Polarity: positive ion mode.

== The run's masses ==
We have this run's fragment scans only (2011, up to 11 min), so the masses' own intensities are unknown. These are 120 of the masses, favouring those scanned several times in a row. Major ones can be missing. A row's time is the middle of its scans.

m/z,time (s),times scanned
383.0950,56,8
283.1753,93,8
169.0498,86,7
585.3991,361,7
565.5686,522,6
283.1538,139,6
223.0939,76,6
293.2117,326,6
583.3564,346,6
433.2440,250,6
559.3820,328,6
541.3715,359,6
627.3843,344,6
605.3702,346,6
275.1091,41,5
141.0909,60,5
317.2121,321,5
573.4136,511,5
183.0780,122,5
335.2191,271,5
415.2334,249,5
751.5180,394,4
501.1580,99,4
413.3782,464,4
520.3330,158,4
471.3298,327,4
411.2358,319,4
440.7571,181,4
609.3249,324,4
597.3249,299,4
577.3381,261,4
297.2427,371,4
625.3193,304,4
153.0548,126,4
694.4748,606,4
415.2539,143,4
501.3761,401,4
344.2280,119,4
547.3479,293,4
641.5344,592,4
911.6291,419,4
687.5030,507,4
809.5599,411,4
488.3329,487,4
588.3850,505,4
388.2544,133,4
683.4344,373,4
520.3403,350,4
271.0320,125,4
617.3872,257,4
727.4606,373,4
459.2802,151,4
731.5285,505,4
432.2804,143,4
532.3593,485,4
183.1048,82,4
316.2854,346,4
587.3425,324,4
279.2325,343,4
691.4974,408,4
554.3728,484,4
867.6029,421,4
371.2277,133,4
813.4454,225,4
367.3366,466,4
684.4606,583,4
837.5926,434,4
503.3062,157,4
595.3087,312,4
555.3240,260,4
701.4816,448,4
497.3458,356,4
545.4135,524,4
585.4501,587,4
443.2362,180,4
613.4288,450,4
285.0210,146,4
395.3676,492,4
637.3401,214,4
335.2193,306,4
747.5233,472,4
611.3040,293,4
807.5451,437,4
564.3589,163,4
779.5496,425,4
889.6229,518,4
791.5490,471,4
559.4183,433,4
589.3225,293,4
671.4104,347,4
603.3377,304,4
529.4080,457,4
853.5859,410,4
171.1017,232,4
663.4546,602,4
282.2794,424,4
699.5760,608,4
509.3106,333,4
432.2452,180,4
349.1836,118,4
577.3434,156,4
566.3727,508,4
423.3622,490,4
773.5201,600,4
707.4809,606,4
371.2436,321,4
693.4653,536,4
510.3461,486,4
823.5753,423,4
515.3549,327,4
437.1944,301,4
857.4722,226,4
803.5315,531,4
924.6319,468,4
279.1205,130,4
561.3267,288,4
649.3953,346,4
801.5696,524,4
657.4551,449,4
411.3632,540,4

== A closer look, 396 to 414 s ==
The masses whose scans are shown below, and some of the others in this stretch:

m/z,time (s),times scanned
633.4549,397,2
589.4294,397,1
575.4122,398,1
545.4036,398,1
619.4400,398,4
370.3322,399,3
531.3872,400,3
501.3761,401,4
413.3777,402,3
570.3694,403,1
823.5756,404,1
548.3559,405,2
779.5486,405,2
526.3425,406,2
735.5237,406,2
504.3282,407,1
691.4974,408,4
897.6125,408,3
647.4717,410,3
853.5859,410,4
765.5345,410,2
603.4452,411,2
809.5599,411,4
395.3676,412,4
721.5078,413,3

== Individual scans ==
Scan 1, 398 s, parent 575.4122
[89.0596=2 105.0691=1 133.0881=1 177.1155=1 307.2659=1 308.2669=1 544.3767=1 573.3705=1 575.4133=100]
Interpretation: Ion formula probably C29H60NaO9+. This scan alone may not settle the call.

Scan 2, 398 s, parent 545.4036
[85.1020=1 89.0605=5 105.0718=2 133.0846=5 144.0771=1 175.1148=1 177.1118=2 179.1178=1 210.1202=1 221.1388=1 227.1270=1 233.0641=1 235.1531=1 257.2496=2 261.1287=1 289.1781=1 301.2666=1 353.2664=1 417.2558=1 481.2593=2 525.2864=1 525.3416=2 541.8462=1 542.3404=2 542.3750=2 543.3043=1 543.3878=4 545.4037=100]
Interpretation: Ion formula probably C30H57O8+. This scan alone may not settle the call.

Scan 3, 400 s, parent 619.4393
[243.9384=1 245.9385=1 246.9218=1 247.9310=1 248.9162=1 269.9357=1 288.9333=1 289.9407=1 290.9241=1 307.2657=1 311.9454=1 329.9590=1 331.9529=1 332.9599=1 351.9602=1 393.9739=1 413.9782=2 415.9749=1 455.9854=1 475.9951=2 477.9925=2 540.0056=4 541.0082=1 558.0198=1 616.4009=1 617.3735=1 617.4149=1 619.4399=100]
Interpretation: Composition C31H64NaO10+; not identified further. Another ion of the same compound would help confirm this.

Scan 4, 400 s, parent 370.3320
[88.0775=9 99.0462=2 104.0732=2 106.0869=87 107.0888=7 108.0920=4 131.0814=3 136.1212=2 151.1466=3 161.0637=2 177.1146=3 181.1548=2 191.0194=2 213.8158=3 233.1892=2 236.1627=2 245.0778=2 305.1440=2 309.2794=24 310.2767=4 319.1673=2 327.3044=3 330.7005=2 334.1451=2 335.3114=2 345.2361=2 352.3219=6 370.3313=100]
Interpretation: Composition C22H44NO3+; not identified further. This scan alone may not settle the call.
Annotated peaks: 106.0869 = C4H12NO2+; 309.2794 = C20H37O2+ (loss of C2H7NO); 352.3219 = C22H42NO2+ (loss of H2O); 370.3313 = C22H44NO3+ (precursor)

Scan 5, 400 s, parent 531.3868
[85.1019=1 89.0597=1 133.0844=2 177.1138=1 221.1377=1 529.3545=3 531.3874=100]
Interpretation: Ion formula probably C27H56NaO8+. This scan alone may not settle the call.

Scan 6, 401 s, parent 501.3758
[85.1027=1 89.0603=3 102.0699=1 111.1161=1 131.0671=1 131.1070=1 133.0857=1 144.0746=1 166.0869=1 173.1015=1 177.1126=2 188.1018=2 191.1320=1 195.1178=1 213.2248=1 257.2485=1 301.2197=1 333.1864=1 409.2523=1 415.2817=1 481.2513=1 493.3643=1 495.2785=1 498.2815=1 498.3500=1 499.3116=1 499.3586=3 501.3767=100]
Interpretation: Ion formula probably C26H54NaO7+. This scan alone may not settle the call.

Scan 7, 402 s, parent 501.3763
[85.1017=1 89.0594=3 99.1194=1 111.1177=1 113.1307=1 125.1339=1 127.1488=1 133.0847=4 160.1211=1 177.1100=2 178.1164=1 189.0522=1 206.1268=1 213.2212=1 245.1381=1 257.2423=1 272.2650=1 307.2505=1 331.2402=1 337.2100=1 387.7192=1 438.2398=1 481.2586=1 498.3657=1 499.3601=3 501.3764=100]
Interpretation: C26H54NaO7+; most likely C26H54O7 as [M+Na]+. No structure assigned.

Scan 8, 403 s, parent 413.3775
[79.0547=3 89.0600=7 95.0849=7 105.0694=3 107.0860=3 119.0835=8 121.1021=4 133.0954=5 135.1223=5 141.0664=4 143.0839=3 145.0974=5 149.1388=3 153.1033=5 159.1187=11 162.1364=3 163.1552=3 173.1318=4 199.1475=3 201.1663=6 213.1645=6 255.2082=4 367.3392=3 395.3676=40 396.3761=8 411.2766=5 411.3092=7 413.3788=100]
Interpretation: Composition C29H49O+; not identified further.

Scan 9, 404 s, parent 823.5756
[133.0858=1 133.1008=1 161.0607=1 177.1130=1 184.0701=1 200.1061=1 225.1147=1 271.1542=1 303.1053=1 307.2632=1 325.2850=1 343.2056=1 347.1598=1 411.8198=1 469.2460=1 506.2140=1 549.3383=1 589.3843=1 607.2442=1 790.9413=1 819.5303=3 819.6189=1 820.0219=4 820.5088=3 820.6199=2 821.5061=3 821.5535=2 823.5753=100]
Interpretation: Fragments with one fitting formula: 133.1008 C10H13+, 133.0858 C6H13O3+. Often a marker: 133.0858 (polyethylene glycol unit); isomers are possible.

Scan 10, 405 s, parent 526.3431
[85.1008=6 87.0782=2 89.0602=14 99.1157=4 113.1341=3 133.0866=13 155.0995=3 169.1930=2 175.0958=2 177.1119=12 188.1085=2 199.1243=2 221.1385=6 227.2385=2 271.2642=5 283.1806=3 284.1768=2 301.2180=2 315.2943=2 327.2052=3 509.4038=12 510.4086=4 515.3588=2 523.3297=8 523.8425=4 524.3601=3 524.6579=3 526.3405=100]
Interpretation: Fragments with one fitting formula: 89.0602 C4H9O2+, 85.1008 C6H13+. Often a marker: 89.0602 (polyethylene glycol unit); isomers are possible.

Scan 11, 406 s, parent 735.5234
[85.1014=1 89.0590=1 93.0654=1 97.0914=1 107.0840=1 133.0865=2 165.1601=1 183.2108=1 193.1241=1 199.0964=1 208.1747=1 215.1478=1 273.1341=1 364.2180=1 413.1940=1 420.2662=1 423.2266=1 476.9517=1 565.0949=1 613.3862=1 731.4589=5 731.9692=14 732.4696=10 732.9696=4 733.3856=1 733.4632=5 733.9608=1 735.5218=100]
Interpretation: Ion formula probably C37H76NaO12+. Another ion of the same compound would help confirm this.

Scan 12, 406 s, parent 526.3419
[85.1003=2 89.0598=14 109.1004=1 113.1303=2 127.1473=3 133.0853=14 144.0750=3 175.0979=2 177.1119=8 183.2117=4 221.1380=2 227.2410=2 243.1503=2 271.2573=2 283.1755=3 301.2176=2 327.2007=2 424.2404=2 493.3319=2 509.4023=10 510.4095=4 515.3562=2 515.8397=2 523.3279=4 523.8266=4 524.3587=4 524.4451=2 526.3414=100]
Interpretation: Fragments with one fitting formula: 127.1473 C9H19+, 109.1004 C8H13+, 89.0598 C4H9O2+, 85.1003 C6H13+. Often a marker: 89.0598 (polyethylene glycol unit); isomers are possible.

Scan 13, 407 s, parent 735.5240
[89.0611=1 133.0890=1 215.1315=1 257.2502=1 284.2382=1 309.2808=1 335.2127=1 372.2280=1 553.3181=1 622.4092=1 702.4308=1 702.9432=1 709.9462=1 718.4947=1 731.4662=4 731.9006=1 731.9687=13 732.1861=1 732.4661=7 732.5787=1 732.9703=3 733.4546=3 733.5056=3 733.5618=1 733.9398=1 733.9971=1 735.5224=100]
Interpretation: Ion formula probably C37H76NaO12+. Another ion of the same compound would help confirm this.

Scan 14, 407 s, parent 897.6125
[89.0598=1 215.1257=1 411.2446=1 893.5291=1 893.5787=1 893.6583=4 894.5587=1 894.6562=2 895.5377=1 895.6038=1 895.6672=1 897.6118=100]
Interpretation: Ion formula probably C44H90NaO16+. Another ion of the same compound would help confirm this.

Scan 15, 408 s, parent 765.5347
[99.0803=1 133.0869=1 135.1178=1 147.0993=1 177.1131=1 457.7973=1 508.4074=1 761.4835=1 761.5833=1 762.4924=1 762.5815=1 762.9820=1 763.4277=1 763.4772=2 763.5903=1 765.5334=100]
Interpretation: Ion formula probably C38H78NaO13+. Another ion of the same compound would help confirm this.

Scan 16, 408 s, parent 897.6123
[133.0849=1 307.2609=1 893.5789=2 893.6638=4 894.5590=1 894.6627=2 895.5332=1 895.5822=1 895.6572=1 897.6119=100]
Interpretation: Ion formula probably C44H90NaO16+. Another ion of the same compound would help confirm this.

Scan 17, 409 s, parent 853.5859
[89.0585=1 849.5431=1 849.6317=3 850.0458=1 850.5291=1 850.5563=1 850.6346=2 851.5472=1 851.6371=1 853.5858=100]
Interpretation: Ion formula probably C42H86NaO15+. Another ion of the same compound would help confirm this.

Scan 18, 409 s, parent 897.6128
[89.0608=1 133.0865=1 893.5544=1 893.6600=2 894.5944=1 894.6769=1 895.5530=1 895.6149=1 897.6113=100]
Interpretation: Ion formula probably C44H90NaO16+. Another ion of the same compound would help confirm this.

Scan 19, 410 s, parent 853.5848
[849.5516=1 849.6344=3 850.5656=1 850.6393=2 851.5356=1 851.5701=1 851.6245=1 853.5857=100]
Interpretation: Ion formula probably C42H86NaO15+. Another ion of the same compound would help confirm this.

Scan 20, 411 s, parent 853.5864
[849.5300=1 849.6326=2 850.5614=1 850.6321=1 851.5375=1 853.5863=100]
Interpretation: Ion formula probably C42H86NaO15+. Another ion of the same compound would help confirm this.

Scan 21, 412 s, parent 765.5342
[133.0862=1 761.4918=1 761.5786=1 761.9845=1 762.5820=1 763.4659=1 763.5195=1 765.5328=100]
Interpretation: Ion formula probably C38H78NaO13+. Another ion of the same compound would help confirm this.

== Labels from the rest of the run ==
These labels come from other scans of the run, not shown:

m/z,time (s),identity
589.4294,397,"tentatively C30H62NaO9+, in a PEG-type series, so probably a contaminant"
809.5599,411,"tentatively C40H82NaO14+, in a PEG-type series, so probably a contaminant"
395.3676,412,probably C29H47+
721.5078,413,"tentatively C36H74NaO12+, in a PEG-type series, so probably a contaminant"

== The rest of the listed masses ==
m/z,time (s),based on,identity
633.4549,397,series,"probably a PEG-type polymer or detergent, one of a series with steps of C2H4O"
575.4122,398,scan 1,tentatively C29H60NaO9+
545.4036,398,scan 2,"tentatively C30H57O8+, in a PEG-type series, so probably a contaminant"
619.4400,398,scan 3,probably C31H64NaO10+
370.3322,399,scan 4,probably C22H44NO3+
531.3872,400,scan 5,tentatively C27H56NaO8+
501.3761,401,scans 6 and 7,"probably C26H54O7 [M+Na]+, in a PEG-type series, so probably a contaminant"
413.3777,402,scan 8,probably C29H49O+
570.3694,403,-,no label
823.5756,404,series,"probably a PEG-type polymer or detergent, one of a series with steps of C2H4O"
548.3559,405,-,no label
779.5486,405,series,"probably a PEG-type polymer or detergent, one of a series with steps of C2H4O"
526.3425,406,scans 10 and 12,no label
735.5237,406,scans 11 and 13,"tentatively C37H76NaO12+, in a PEG-type series, so probably a contaminant"
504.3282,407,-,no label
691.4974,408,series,"probably a PEG-type polymer or detergent, one of a series with steps of C2H4O"
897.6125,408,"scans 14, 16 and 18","tentatively C44H90NaO16+, in a PEG-type series, so probably a contaminant"
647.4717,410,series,"probably a PEG-type polymer or detergent, one of a series with steps of C2H4O"
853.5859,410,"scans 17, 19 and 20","tentatively C42H86NaO15+, in a PEG-type series, so probably a contaminant"
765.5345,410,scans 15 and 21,"tentatively C38H78NaO13+, in a PEG-type series, so probably a contaminant"
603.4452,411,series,"probably a PEG-type polymer or detergent, one of a series with steps of C2H4O"